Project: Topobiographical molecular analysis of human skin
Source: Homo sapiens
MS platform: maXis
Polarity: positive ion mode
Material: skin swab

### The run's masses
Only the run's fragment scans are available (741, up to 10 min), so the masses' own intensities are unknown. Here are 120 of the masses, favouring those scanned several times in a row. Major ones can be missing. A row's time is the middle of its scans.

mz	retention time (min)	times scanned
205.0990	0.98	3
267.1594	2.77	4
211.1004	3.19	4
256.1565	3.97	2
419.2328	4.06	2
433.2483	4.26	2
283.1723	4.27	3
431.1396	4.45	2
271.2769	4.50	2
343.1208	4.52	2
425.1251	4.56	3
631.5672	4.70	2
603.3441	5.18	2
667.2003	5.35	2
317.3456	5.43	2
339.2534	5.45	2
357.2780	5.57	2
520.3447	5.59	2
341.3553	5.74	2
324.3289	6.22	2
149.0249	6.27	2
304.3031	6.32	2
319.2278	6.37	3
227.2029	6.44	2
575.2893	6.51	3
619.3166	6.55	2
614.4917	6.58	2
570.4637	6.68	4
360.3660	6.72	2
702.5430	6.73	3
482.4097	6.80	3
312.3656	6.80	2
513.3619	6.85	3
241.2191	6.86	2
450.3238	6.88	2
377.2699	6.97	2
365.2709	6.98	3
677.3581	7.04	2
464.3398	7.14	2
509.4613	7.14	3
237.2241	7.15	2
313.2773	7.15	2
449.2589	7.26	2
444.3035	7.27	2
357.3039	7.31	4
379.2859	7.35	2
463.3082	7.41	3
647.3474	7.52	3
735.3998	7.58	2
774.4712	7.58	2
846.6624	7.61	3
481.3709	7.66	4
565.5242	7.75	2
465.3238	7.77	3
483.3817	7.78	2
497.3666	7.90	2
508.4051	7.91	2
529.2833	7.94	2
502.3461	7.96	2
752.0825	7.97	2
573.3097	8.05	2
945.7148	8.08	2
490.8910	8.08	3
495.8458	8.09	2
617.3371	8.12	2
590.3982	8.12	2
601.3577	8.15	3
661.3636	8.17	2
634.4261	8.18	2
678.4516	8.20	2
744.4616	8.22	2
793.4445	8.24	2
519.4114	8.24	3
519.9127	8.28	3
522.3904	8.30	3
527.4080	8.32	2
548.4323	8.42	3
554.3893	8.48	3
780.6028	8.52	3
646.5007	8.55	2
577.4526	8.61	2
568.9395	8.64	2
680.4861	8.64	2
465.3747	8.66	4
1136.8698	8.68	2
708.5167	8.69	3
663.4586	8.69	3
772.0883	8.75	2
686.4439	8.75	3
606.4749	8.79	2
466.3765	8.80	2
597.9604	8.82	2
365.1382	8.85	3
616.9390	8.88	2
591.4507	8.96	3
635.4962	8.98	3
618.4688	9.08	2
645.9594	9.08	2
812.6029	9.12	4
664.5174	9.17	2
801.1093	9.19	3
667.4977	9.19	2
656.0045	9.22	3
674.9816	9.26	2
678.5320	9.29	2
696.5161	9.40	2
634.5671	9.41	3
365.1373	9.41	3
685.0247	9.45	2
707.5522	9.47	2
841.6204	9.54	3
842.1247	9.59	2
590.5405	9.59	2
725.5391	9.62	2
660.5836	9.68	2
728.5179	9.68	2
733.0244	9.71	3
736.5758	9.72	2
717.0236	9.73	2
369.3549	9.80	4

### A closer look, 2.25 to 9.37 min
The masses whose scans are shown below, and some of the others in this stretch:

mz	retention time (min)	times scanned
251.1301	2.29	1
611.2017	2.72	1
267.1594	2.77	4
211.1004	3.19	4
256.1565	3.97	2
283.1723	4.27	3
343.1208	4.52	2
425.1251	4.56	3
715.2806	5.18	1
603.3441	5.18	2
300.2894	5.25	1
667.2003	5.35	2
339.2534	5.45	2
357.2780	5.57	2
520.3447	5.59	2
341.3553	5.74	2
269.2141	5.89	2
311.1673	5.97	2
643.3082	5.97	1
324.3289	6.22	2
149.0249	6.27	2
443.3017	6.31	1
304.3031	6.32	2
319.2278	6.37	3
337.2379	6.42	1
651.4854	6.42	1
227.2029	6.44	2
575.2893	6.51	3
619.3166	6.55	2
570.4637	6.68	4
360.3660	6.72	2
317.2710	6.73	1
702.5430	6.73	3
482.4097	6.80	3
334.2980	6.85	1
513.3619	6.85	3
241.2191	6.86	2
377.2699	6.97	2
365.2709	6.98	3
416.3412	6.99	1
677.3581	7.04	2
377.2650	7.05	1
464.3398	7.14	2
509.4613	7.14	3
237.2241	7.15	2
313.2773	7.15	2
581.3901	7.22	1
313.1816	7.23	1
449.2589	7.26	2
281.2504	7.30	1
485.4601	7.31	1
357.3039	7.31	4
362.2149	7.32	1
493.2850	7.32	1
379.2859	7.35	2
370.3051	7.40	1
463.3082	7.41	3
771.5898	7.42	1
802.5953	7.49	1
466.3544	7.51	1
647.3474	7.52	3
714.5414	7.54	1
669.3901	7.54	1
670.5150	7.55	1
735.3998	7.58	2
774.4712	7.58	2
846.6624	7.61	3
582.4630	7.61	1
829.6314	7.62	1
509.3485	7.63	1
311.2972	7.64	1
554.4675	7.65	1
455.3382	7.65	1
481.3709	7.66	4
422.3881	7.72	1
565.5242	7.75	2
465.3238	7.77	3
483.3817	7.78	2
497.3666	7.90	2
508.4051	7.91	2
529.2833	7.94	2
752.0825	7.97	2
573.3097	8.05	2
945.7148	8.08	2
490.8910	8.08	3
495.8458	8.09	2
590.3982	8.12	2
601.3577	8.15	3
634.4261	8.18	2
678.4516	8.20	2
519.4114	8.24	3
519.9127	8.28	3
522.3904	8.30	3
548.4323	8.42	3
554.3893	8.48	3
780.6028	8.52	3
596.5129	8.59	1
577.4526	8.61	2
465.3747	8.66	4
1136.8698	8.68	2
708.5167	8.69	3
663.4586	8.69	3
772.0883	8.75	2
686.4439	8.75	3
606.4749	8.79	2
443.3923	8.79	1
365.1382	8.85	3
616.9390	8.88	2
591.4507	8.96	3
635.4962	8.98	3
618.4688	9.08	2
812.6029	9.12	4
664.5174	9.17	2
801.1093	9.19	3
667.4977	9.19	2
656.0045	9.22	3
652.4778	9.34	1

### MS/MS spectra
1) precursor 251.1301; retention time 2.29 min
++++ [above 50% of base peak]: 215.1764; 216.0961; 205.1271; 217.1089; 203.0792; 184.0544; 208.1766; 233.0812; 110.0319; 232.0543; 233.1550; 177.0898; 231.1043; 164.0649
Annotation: Ion formula probably C14H19O4+. May be an in-source fragment.

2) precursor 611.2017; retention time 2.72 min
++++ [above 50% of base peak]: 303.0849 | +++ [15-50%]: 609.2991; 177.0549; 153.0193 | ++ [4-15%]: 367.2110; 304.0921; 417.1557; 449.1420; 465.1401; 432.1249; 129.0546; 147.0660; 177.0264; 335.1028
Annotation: [M+H]+ of C28H34O15: Neohesperidin, COc1ccc(C2CC(=O)c3c(O)cc(OC4OC(CO)C(O)C(O)C4OC4OC(C)C(O)C(O)C4O)cc3O2)cc1O, or an isomer much like it.
Candidates for C28H34O15 [M+H]+, with the chance of each:
  0.44 Neohesperidin, COc1ccc(C2CC(=O)c3c(O)cc(OC4OC(CO)C(O)C(O)C4OC4OC(C)C(O)C(O)C4O)cc3O2)cc1O
  0.12 Hesperidin, COc1ccc(C2CC(=O)c3c(O)cc(OC4OC(COC5OC(C)C(O)C(O)C5O)C(O)C(O)C4O)cc3O2)cc1O
  0.04 COc1cc(C2CC(=O)c3c(O)cc(OC4OC(CO)C(O)C(O)C4OC4OC(C)C(O)C(O)C4O)cc3O2)ccc1O
  0.04 COc1ccc(C=CC(=O)c2c(O)cc(OC3OC(CO)C(O)C(O)C3OC3OC(C)C(O)C(O)C3O)cc2O)cc1O
  0.04 COc1cc(O)cc(C2CC(=O)c3c(O)cc(OC4OC(CO)C(O)C(O)C4OC4OC(C)C(O)C(O)C4O)cc3O2)c1
  0.32 none of these
Fragment ions:
  129.0546 = C6H9O3+
  147.0660 = C6H11O4+
  177.0549 = C10H9O3+
  303.0849 = C16H15O6+
  335.1028 = C24H15O2+
  367.2110 = C20H31O6+
  449.1420 = C22H25O10+ loss of C6H10O5
  465.1401 = C22H25O11+ loss of C6H10O4

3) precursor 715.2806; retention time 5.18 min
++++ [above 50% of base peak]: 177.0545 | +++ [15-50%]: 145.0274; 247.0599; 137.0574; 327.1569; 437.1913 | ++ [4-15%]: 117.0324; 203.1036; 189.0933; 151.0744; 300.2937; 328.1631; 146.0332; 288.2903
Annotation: Tentatively COc1cc(C=CC(=O)OCC(Cc2ccc(O)c(OC)c2)C(COC(=O)C=Cc2ccc(O)c(OC)c2)Cc2ccc(O)c(OC)c2)ccc1O (C40H42O12, [M+H]+). Class: Dibenzylbutane lignans. A better scan would help confirm this.
Candidates for C40H42O12 [M+H]+, with the chance of each:
  0.59 COc1cc(C=CC(=O)OCC(Cc2ccc(O)c(OC)c2)C(COC(=O)C=Cc2ccc(O)c(OC)c2)Cc2ccc(O)c(OC)c2)ccc1O
  0.04 COc1ccc(C=CC(=O)OCC(Cc2ccc(O)c(OC)c2)C(COC(=O)C=Cc2ccc(O)c(OC)c2)Cc2ccc(O)c(OC)c2)cc1O
  0.37 none of these
Fragment ions:
  117.0324 = C8H5O+
  137.0574 = C8H9O2+
  145.0274 = C9H5O2+
  151.0744 = C9H11O2+
  177.0545 = C10H9O3+
  203.1036 = C13H15O2+
  247.0599 = C13H11O5+
  327.1569 = C20H23O4+
  437.1913 = C26H29O6+

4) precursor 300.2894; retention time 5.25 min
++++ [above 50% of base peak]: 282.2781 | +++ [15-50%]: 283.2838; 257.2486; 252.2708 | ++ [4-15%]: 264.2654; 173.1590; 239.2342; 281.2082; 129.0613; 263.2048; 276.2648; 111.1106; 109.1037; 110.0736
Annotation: Ion formula C18H38NO2+; adduct and structure open.
Fragment ions:
  239.2342 = C16H31O+ loss of C2H7NO
  257.2486 = C16H33O2+ loss of C2H5N
  264.2654 = C18H34N+ loss of 2 H2O
  282.2781 = C18H36NO+ loss of H2O

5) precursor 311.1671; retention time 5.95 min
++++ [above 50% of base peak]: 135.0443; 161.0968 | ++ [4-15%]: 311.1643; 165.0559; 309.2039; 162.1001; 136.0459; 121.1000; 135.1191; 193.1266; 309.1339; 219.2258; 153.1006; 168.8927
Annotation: Tentatively Avobenzone, COc1ccc(C(=O)CC(=O)c2ccc(C(C)(C)C)cc2)cc1 (C20H22O3, [M+H]+).
Candidates for C20H22O3 [M+H]+, with the chance of each:
  0.57 Avobenzone, COc1ccc(C(=O)CC(=O)c2ccc(C(C)(C)C)cc2)cc1
  0.43 none of these
Fragment ions:
  121.1000 = C9H13+ loss of C11H10O3
  135.0443 = C8H7O2+ loss of C12H16O
  161.0968 = C11H13O+ loss of C9H10O2
  311.1643 = precursor

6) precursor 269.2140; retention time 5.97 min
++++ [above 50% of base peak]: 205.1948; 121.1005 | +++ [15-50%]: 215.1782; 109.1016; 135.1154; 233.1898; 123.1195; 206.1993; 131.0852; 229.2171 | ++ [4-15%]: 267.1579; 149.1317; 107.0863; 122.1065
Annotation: Ion formula C16H29O3+; adduct and structure open.
Fragment ions:
  107.0863 = C8H11+ loss of C8H18O3
  109.1016 = C8H13+ loss of C8H16O3
  121.1005 = C9H13+ loss of C7H16O3
  131.0852 = C10H11+
  135.1154 = C10H15+ loss of C6H14O3
  149.1317 = C11H17+ loss of C5H12O3
  205.1948 = C15H25+ loss of CH2O2 + H2O
  215.1782 = C16H23+ loss of 3 H2O
  233.1898 = C16H25O+ loss of 2 H2O

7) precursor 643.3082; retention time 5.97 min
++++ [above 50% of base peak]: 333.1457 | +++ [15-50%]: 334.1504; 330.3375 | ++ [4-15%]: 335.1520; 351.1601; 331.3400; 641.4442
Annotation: Comes out with scan 5, and the two masses fit one molecule, C20H22O3, as [M+H]+ there and [2M+Na]+ here. That would make the ion C40H44NaO6+.
Fragment ions:
  351.1601 = C22H23O4+

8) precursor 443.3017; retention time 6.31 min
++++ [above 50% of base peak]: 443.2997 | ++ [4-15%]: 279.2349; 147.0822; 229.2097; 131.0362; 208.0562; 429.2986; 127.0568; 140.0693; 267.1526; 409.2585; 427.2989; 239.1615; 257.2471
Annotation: Ion formula probably C22H44NaO7+. Another ion of the same compound would help confirm this.

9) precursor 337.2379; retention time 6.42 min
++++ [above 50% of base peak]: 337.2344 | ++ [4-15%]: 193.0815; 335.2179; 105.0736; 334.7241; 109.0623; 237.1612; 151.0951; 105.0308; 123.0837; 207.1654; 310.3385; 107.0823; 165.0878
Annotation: Ion formula probably C18H34NaO4+. Another ion of the same compound would help confirm this.
Fragment ions:
  105.0308 = C5H6NaO+
  151.0951 = C6H15O4+ loss of C12H19Na
  165.0878 = C8H14NaO2+ loss of C10H20O2
  193.0815 = C9H14NaO3+ loss of C9H20O
  337.2344 = precursor

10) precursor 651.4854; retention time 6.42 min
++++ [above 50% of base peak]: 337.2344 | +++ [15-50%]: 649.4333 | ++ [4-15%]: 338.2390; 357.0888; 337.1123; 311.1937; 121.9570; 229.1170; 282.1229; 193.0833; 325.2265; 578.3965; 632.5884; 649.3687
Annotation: Tentatively the lipid MG 15:1 (C18H34O4, [2M+Na]+). Another ion of the same compound would help confirm this.

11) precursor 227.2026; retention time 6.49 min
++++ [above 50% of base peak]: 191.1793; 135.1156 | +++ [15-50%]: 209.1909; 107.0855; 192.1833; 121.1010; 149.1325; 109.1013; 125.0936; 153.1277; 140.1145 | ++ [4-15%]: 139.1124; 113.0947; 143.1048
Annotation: Ion formula C14H27O2+; adduct and structure open.
Candidates for C14H26O2 [M+H]+, with the chance of each:
  0.18 delta-Tetradecalactone, CCCCCCCCCC1CCCC(=O)O1
  0.03 5-(5-methylnonyl)oxolan-2-one, CCCCC(C)CCCCC1CCC(=O)O1
  0.79 none of these
Fragment ions:
  107.0855 = C8H11+
  109.1013 = C8H13+ loss of C6H14O2
  113.0947 = C7H13O+ loss of C7H14O
  121.1010 = C9H13+
  125.0936 = C8H13O+ loss of C6H14O
  139.1124 = C9H15O+ loss of C5H12O
  143.1048 = C8H15O2+ loss of C6H12
  149.1325 = C11H17+
  153.1277 = C10H17O+ loss of C4H10O
  191.1793 = C14H23+ loss of 2 H2O
  209.1909 = C14H25O+ loss of H2O

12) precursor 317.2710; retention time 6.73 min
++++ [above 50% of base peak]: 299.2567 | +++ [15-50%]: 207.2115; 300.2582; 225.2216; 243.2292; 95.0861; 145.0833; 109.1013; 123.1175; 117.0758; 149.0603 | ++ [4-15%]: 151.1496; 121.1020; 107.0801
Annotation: Ion formula probably C18H37O4+.
Fragment ions:
  95.0861 = C7H11+
  109.1013 = C8H13+
  121.1020 = C9H13+
  123.1175 = C9H15+
  145.0833 = C7H13O3+ loss of C11H24O
  207.2115 = C15H27+
  225.2216 = C15H29O+ loss of C3H8O3
  243.2292 = C15H31O2+ loss of C3H6O2
  299.2567 = C18H35O3+ loss of H2O

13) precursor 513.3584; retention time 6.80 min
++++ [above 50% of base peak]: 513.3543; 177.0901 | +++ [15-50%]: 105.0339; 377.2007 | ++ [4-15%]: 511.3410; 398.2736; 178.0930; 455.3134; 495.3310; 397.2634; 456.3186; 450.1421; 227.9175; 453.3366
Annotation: Ion formula probably C32H49O5+.
Fragment ions:
  105.0339 = C7H5O+
  177.0901 = C11H13O2+
  453.3366 = C30H45O3+ loss of C2H4O2
  455.3134 = C29H43O4+ loss of C3H6O
  513.3543 = precursor

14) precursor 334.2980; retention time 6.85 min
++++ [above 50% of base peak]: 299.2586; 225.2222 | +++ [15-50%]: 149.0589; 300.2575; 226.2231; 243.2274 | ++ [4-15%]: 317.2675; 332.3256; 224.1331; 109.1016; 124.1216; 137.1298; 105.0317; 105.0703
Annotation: Tentatively the lipid MG 15:0 (C18H36O4, [M+NH4]+).
Fragment ions:
  105.0703 = C8H9+
  109.1016 = C8H13+
  225.2222 = C15H29O+
  299.2586 = C18H35O3+ loss of H2O + NH3
  317.2675 = C18H37O4+ loss of NH3

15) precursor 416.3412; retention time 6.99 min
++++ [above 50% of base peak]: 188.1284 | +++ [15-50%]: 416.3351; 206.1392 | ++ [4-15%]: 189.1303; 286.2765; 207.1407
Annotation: C23H46NO5+; most likely C23H45NO5 as [M+H]+. No structure assigned.
Candidates for C23H45NO5 [M+H]+, with the chance of each:
  0.14 CCCCCCCCCCCCCC(=O)OCCCNC(=O)C(O)C(C)(C)CO (in silico)
  0.86 none of these
Fragment ions:
  188.1284 = C9H18NO3+
  206.1392 = C9H20NO4+
  416.3351 = precursor

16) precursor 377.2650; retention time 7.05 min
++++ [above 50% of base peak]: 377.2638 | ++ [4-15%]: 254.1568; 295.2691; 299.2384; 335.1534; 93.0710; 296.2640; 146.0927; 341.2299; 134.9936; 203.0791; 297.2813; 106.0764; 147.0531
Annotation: Ion formula probably C21H38NaO4+. Another ion of the same compound would help confirm this.

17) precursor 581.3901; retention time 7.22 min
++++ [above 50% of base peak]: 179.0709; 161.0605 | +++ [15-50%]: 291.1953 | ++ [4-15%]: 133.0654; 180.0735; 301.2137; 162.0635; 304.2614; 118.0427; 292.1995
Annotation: Ion formula C36H53O6+; adduct and structure open.
Fragment ions:
  133.0654 = C9H9O+
  161.0605 = C10H9O2+
  179.0709 = C10H11O3+
  291.1953 = C18H27O3+
  301.2137 = C20H29O2+

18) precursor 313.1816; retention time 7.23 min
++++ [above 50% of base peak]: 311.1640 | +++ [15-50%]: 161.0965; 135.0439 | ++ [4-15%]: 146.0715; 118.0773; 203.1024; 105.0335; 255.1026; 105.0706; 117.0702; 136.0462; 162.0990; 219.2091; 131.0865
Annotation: Ion formula probably C20H25O3+.
Fragment ions:
  105.0335 = C7H5O+
  105.0706 = C8H9+
  117.0702 = C9H9+ loss of C11H16O3
  131.0865 = C10H11+ loss of C10H14O3
  135.0439 = C8H7O2+ loss of C12H18O
  161.0965 = C11H13O+ loss of C9H12O2
  255.1026 = C16H15O3+ loss of C4H10

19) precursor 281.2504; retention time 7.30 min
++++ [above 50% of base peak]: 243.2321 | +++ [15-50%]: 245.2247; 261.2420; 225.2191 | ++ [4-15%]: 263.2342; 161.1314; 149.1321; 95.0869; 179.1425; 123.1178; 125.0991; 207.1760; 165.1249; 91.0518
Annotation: Ion formula probably C18H33O2+.
Fragment ions:
  91.0518 = C7H7+
  95.0869 = C7H11+ loss of C11H22O2
  123.1178 = C9H15+ loss of C9H18O2
  149.1321 = C11H17+ loss of C7H16O2
  165.1249 = C11H17O+ loss of C7H16O
  179.1425 = C12H19O+ loss of C6H14O
  225.2191 = C15H29O+ loss of C3H4O
  243.2321 = C15H31O2+ loss of C3H2
  245.2247 = C18H29+ loss of 2 H2O
  263.2342 = C18H31O+ loss of H2O

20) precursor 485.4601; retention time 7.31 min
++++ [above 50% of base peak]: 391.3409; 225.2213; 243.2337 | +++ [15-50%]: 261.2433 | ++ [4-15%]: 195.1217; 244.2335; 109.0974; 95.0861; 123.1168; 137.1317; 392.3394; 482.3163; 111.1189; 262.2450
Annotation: Ion formula probably C30H61O4+. A better scan would help confirm this.

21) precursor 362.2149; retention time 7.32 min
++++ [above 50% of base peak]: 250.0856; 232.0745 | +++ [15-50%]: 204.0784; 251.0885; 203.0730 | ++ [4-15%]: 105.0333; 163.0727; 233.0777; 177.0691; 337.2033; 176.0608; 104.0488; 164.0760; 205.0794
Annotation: [M+H]+ of C24H27NO2; probably Octocrylene, CCCCC(CC)COC(=O)C(C#N)=C(c1ccccc1)c1ccccc1 or a near isomer.
Candidates for C24H27NO2 [M+H]+, with the chance of each:
  0.44 Octocrylene, CCCCC(CC)COC(=O)C(C#N)=C(c1ccccc1)c1ccccc1
  0.07 octan-2-yl 2-cyano-3,3-diphenylprop-2-enoate, CCCCCCC(C)OC(=O)C(C#N)=C(c1ccccc1)c1ccccc1
  0.04 octyl 2-cyano-3,3-diphenylprop-2-enoate, CCCCCCCCOC(=O)C(C#N)=C(c1ccccc1)c1ccccc1
  0.04 2-ethylhexyl 2-isocyano-3,3-diphenylprop-2-enoate, [C-]#[N+]C(C(=O)OCC(CC)CCCC)=C(c1ccccc1)c1ccccc1
  0.41 none of these
Fragment ions:
  104.0488 = C7H6N+
  105.0333 = C7H5O+
  163.0727 = C10H11O2+ loss of C14H17N
  177.0691 = C14H9+ loss of C10H19NO2
  204.0784 = C15H10N+ loss of C9H18O2
  232.0745 = C16H10NO+ loss of C8H18O
  250.0856 = C16H12NO2+ loss of C8H16

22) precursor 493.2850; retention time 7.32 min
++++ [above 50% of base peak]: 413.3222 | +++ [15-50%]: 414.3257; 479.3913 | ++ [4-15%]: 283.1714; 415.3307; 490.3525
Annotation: [M+Na]+ of C22H46O8S; a weak lead is CCCCCCCCCCCCCCOCCOCCOCCOCCOS(=O)(=O)O or something close to it.
Fragment ions:
  413.3222 = C22H46NaO5+ loss of SO3

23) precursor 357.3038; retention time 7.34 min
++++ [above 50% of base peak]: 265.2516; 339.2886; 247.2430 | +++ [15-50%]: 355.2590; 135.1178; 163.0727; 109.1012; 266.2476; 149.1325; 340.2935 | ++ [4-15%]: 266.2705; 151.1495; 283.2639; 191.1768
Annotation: Ion formula probably C21H41O4+.
Fragment ions:
  109.1012 = C8H13+
  135.1178 = C10H15+
  149.1325 = C11H17+
  191.1768 = C14H23+
  247.2430 = C18H31+
  265.2516 = C18H33O+ loss of C3H8O3
  283.2639 = C18H35O2+ loss of C3H6O2
  339.2886 = C21H39O3+ loss of H2O

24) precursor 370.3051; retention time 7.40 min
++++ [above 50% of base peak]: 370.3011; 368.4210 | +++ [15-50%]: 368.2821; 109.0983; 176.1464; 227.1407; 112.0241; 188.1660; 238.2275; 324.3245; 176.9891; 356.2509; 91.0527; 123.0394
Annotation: Ion formula probably C22H41O4+. What was isolated is the M+1 isotope of that ion.

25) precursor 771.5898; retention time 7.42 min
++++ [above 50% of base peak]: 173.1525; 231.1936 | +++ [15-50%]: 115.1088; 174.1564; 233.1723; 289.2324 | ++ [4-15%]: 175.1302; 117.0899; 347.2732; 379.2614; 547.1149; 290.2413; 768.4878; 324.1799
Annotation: Ion formula probably C40H83O13+. A better scan would help confirm this.
Candidates for C40H82O13 [M+H]+, with the chance of each:
  0.13 CCCCOC(C)COC(C)COC(C)COC(C)COC(C)COC(C)COC(C)COC(C)COC(C)COC(C)COC(C)COC(C)CO
  0.09 CCCCOCC(C)OCC(C)OCC(C)OCC(C)OCC(C)OCC(C)OCC(C)OCC(C)OCC(C)OCC(C)OCC(C)OCC(C)O
  0.78 none of these
Fragment ions:
  117.0899 = C6H13O2+
  173.1525 = C10H21O2+
  175.1302 = C9H19O3+
  231.1936 = C13H27O3+
  233.1723 = C12H25O4+
  289.2324 = C16H33O4+
  379.2614 = C26H35O2+

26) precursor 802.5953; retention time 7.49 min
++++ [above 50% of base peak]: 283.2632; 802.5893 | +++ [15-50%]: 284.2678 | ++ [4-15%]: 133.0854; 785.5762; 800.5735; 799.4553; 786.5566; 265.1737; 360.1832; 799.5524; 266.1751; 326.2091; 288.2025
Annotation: Tentatively the lipid LPG 38:4 (C44H81O9P, [M+NH4]+).
Fragment ions:
  266.1751 = C15H24NO3+
  283.2632 = C18H35O2+
  786.5566 = C43H81NO9P+ loss of CH4
  802.5893 = precursor

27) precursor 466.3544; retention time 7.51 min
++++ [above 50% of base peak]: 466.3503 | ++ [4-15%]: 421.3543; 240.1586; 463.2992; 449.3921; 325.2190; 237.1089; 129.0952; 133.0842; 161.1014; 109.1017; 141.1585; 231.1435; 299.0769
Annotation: Ion formula probably C25H49NNaO5+. Another ion of the same compound would help confirm this.

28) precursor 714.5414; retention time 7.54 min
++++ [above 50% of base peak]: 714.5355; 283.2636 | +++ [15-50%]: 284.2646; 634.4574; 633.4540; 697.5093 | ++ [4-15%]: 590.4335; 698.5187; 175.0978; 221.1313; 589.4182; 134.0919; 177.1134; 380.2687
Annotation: Ion formula probably C36H76NO12+. A better scan would help confirm this.
Candidates for C36H72O12 [M+NH4]+, with the chance of each:
  0.45 CCCCCCCCCCCCCCCC(=O)OCCOCCOCCOCCOCCOCCOCCOCCOCCOCCO
  0.55 none of these
Fragment ions:
  221.1313 = C17H17+
  283.2636 = C18H35O2+
  633.4540 = C34H65O10+
  697.5093 = C36H73O12+ loss of NH3
  714.5355 = precursor

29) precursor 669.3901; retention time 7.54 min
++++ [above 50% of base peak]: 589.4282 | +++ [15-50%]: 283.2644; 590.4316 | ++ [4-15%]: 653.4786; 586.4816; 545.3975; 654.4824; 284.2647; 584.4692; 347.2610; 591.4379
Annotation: [M+Na]+ of C30H62O12S; a weak lead is CCCCCCCCCCCCCCOCCOCCOCCOCCOCCOCCOCCOCCOS(=O)(=O)O or something close to it. A better scan would help confirm this.
Fragment ions:
  283.2644 = C18H35O2+
  347.2610 = C19H39O3S+
  545.3975 = C28H58NaO8+ loss of C2H4O4S
  589.4282 = C30H62NaO9+ loss of SO3

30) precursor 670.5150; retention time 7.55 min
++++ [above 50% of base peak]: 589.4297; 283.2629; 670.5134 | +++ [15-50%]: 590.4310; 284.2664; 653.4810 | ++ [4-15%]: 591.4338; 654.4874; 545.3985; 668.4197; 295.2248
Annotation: Ion formula probably C34H72NO11+. A better scan would help confirm this.
Candidates for C34H68O11 [M+NH4]+, with the chance of each:
  0.37 CCCCCCCCCCCCCCCC(=O)OCCOCCOCCOCCOCCOCCOCCOCCOCCO
  0.63 none of these
Fragment ions:
  283.2629 = C18H35O2+
  295.2248 = C18H31O3+
  589.4297 = C32H61O9+
  653.4810 = C34H69O11+ loss of NH3
  670.5134 = precursor

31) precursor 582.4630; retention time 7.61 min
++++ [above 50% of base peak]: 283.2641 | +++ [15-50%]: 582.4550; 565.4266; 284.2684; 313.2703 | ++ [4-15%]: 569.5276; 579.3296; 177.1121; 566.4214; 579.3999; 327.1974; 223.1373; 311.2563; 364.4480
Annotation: [M+NH4]+ of C30H60O9; a weak lead is CCCCCCCCCCCCCCCC(=O)OCCOCCOCCOCCOCCOCCOCCO or something close to it. A better scan would help confirm this.
Fragment ions:
  177.1121 = C8H17O4+
  283.2641 = C18H35O2+
  311.2563 = C19H35O3+
  313.2703 = C19H37O3+
  327.1974 = C14H31O8+
  565.4266 = C30H61O9+ loss of NH3
  566.4214 = C29H60NO9+ loss of CH4
  582.4550 = precursor

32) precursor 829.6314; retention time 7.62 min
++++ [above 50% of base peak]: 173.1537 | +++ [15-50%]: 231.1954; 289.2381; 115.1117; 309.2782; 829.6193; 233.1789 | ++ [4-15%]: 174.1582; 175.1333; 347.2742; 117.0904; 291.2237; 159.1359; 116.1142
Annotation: C43H89O14+; most likely C43H88O14 as [M+H]+. No structure assigned.
Candidates for C43H88O14 [M+H]+, with the chance of each:
  0.18 CCCCOC(C)COC(C)COC(C)COC(C)COC(C)COC(C)COC(C)COC(C)COC(C)COC(C)COC(C)COC(C)COC(C)CO
  0.08 CCCCOCC(C)OCC(C)OCC(C)OCC(C)OCC(C)OCC(C)OCC(C)OCC(C)OCC(C)OCC(C)OCC(C)OCC(C)OCC(C)O (in silico)
  0.05 CCCCOCCCOCCCOCCCOCCCOCCCOCCCOCCCOCCCOCCCOCCCOCCCOCCCOCCCO
  0.69 none of these
Fragment ions:
  115.1117 = C7H15O+
  117.0904 = C6H13O2+
  159.1359 = C9H19O2+
  173.1537 = C10H21O2+
  175.1333 = C9H19O3+
  231.1954 = C13H27O3+
  289.2381 = C16H33O4+
  309.2782 = C20H37O2+
  829.6193 = precursor

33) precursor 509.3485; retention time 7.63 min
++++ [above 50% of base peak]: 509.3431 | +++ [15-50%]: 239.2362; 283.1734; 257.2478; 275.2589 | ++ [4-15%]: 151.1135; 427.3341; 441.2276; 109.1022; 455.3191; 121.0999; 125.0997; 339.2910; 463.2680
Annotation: Ion formula probably C27H50NaO7+.
Fragment ions:
  109.1022 = C8H13+
  239.2362 = C16H31O+
  257.2478 = C16H33O2+
  275.2589 = C16H35O3+
  283.1734 = C12H27O7+
  339.2910 = C21H39O3+ loss of C6H11NaO4
  427.3341 = C23H48NaO5+ loss of C4H2O2
  509.3431 = precursor

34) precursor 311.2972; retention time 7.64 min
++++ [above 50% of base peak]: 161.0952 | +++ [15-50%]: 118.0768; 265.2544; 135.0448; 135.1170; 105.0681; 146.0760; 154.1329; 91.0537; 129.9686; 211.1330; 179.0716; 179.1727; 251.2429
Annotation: Ion formula C20H39O2+; adduct and structure open. A better scan would help confirm this.

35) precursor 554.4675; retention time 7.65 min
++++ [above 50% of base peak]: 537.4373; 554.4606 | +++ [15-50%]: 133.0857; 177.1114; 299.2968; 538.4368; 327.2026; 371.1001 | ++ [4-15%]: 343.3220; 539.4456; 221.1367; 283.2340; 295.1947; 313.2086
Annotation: C29H64NO8+; most likely C29H60O8 as [M+NH4]+. No structure assigned. A better scan would help confirm this.
Candidates for C29H60O8 [M+NH4]+, with the chance of each:
  0.46 CCCCCCCCCCCCCCCOCCOCCOCCOCCOCCOCCOCCO
  0.54 none of these
Fragment ions:
  327.2026 = C14H31O8+
  537.4373 = C29H61O8+ loss of NH3
  554.4606 = precursor

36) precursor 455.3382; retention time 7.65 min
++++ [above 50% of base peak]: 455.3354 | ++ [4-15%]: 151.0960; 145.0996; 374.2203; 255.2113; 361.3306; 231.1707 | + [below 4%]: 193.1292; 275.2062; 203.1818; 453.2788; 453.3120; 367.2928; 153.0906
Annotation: Ion formula probably C24H48NaO6+. Another ion of the same compound would help confirm this.

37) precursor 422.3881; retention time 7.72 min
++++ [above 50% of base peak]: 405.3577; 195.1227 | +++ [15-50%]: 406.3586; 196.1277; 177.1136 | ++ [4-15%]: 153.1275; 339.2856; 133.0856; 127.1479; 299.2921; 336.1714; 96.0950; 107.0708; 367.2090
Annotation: C23H52NO5+; most likely C23H48O5 as [M+NH4]+. No structure assigned.
Candidates for C23H48O5 [M+NH4]+, with the chance of each:
  0.46 2-[2-[2-(2-pentadecoxyethoxy)ethoxy]ethoxy]ethanol, CCCCCCCCCCCCCCCOCCOCCOCCOCCO
  0.04 CC(C)CCCC(C)CCCC(C)CCOCCOCCOCCOCCO
  0.50 none of these
Fragment ions:
  107.0708 = C4H11O3+
  127.1479 = C9H19+
  153.1275 = C10H17O+
  195.1227 = C8H19O5+
  405.3577 = C23H49O5+ loss of NH3

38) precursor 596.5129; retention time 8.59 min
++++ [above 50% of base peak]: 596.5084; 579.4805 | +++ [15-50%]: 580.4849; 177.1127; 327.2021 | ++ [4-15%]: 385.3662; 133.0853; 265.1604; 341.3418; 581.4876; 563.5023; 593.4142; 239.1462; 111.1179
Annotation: C32H70NO8+; most likely C32H66O8 as [M+NH4]+. No structure assigned.
Candidates for C32H66O8 [M+NH4]+, with the chance of each:
  0.46 CCCCCCCCCCCCCCCCCCOCCOCCOCCOCCOCCOCCOCCO
  0.54 none of these
Fragment ions:
  111.1179 = C8H15+
  239.1462 = C10H23O6+
  265.1604 = C12H25O6+
  579.4805 = C32H67O8+ loss of NH3
  596.5084 = precursor

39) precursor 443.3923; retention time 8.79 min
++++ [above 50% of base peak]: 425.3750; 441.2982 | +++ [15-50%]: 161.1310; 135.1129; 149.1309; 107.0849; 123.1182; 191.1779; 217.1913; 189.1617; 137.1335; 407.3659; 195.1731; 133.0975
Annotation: Ion formula C30H51O2+; adduct and structure open.
Fragment ions:
  107.0849 = C8H11+
  137.1335 = C10H17+
  149.1309 = C11H17+
  161.1310 = C12H17+
  189.1617 = C14H21+
  191.1779 = C14H23+
  195.1731 = C13H23O+
  217.1913 = C16H25+
  407.3659 = C30H47+ loss of 2 H2O
  425.3750 = C30H49O+ loss of H2O

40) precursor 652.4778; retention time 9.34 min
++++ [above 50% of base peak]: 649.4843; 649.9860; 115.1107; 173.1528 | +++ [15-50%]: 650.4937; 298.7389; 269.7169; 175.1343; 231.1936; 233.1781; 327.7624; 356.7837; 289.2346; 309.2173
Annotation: Ion formula probably C35H67NNaO8+. Another ion of the same compound would help confirm this.

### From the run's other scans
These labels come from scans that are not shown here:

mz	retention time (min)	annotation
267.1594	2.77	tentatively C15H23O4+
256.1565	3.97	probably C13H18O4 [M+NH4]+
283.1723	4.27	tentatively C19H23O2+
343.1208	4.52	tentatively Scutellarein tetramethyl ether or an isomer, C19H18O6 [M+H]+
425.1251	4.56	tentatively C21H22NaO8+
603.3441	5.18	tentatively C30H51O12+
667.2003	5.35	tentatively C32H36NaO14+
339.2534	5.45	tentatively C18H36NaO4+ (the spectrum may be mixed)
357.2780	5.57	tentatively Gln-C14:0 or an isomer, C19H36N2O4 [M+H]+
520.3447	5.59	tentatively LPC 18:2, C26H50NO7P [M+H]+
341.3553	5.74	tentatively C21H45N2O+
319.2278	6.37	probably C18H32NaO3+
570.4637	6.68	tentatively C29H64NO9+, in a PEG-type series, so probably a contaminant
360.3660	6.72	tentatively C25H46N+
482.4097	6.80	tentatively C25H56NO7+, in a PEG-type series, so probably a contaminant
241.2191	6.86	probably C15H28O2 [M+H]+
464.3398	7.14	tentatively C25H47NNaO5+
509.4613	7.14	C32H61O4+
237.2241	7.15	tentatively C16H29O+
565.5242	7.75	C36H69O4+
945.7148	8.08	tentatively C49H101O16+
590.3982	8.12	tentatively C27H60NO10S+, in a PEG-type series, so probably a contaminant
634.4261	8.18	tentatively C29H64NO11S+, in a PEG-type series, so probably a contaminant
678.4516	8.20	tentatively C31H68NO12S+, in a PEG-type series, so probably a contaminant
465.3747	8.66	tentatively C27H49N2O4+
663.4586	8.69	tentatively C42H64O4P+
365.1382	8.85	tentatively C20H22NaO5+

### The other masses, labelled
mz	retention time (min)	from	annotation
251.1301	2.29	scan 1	tentatively C14H19O4+
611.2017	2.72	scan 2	Neohesperidin or an isomer, C28H34O15 [M+H]+
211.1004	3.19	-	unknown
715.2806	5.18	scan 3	tentatively COc1cc(C=CC(=O)OCC(Cc2ccc(O)c(OC)c2)C(COC(=O)C=Cc2ccc(O)c(OC)c2)Cc2ccc(O)c(OC)c2)ccc1O, C40H42O12 [M+H]+
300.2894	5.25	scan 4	C18H38NO2+
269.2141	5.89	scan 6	C16H29O3+
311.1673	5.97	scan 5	tentatively Avobenzone, C20H22O3 [M+H]+
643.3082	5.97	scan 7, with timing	probably [2M+Na]+ of the molecule that gives 311.1673 (tentatively Avobenzone)
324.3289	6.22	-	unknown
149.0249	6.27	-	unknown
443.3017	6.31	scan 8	tentatively C22H44NaO7+
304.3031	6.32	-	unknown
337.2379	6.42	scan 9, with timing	probably [M+Na]+ of the molecule that gives 651.4854 (tentatively MG 15:1)
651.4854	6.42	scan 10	tentatively MG 15:1, C18H34O4 [2M+Na]+
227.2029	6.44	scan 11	C14H27O2+
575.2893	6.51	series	probably an ethoxylated polymer, one of a series with steps of C2H4O
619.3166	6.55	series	probably an ethoxylated polymer, one of a series with steps of C2H4O
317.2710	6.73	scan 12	tentatively C18H37O4+
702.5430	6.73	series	probably an ethoxylated polymer, one of a series with steps of C2H4O
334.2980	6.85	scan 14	tentatively MG 15:0, C18H36O4 [M+NH4]+
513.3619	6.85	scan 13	tentatively C32H49O5+
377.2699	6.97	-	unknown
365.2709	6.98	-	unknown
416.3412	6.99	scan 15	probably C23H45NO5 [M+H]+
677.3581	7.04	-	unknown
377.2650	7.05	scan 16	tentatively C21H38NaO4+
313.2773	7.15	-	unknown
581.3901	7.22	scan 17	C36H53O6+
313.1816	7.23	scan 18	tentatively C20H25O3+
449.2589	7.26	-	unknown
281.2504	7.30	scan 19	tentatively C18H33O2+
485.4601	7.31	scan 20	tentatively C30H61O4+
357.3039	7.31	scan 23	tentatively C21H41O4+
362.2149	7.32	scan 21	likely Octocrylene or an isomer, C24H27NO2 [M+H]+, usually a lab contaminant
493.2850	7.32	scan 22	tentatively CCCCCCCCCCCCCCOCCOCCOCCOCCOS(=O)(=O)O or an isomer, C22H46O8S [M+Na]+, usually a lab contaminant
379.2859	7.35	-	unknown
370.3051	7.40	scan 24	perhaps an isotope peak of C22H41O4+
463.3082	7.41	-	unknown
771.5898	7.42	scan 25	tentatively C40H83O13+
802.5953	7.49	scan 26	tentatively LPG 38:4, C44H81O9P [M+NH4]+
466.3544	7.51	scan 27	tentatively C25H49NNaO5+
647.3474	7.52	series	probably an ethoxylated polymer, one of a series with steps of C2H4O
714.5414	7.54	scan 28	tentatively C36H76NO12+
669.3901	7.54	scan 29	tentatively CCCCCCCCCCCCCCOCCOCCOCCOCCOCCOCCOCCOCCOS(=O)(=O)O or an isomer, C30H62O12S [M+Na]+, usually a lab contaminant
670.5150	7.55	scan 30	tentatively C34H72NO11+
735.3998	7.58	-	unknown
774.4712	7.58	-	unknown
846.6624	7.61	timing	probably [M+NH4]+ of the molecule that gives 829.6314 (C43H88O14)
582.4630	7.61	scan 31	tentatively CCCCCCCCCCCCCCCC(=O)OCCOCCOCCOCCOCCOCCOCCO or an isomer, C30H60O9 [M+NH4]+, usually a lab contaminant
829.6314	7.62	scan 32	probably C43H88O14 [M+H]+
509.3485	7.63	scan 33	tentatively C27H50NaO7+
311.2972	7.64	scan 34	probably C20H39O2+
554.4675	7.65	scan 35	probably C29H60O8 [M+NH4]+
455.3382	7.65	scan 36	tentatively C24H48NaO6+
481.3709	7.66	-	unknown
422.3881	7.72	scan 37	probably C23H48O5 [M+NH4]+
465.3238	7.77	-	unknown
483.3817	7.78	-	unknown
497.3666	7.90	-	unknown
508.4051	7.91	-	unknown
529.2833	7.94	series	probably an ethoxylated polymer, one of a series with steps of C2H4O
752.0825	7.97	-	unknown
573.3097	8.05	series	probably an ethoxylated polymer, one of a series with steps of C2H4O
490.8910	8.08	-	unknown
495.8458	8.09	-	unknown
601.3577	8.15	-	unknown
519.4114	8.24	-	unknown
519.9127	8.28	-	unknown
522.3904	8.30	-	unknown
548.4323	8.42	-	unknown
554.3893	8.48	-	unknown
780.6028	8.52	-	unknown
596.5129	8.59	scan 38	probably C32H66O8 [M+NH4]+
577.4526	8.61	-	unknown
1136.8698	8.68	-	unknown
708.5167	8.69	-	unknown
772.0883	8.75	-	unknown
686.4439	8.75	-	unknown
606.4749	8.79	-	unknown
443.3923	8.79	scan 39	C30H51O2+
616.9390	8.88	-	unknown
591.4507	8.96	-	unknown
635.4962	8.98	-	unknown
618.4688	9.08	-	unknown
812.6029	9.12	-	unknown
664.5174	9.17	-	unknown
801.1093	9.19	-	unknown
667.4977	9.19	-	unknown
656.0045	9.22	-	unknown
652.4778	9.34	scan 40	tentatively C35H67NNaO8+

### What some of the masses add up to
- At 5.97 min, 2 masses probably come from one molecule, tentatively Avobenzone (C20H22O3): 311.1673 [M+H]+ and 643.3082 [2M+Na]+.
- At 6.42 min, 2 masses probably come from one molecule, tentatively MG 15:1 (C18H34O4): 651.4854 [2M+Na]+ and 337.2379 [M+Na]+.
- At 7.62 min, 2 masses probably come from one molecule, C43H88O14: 829.6314 [M+H]+ and 846.6624 [M+NH4]+.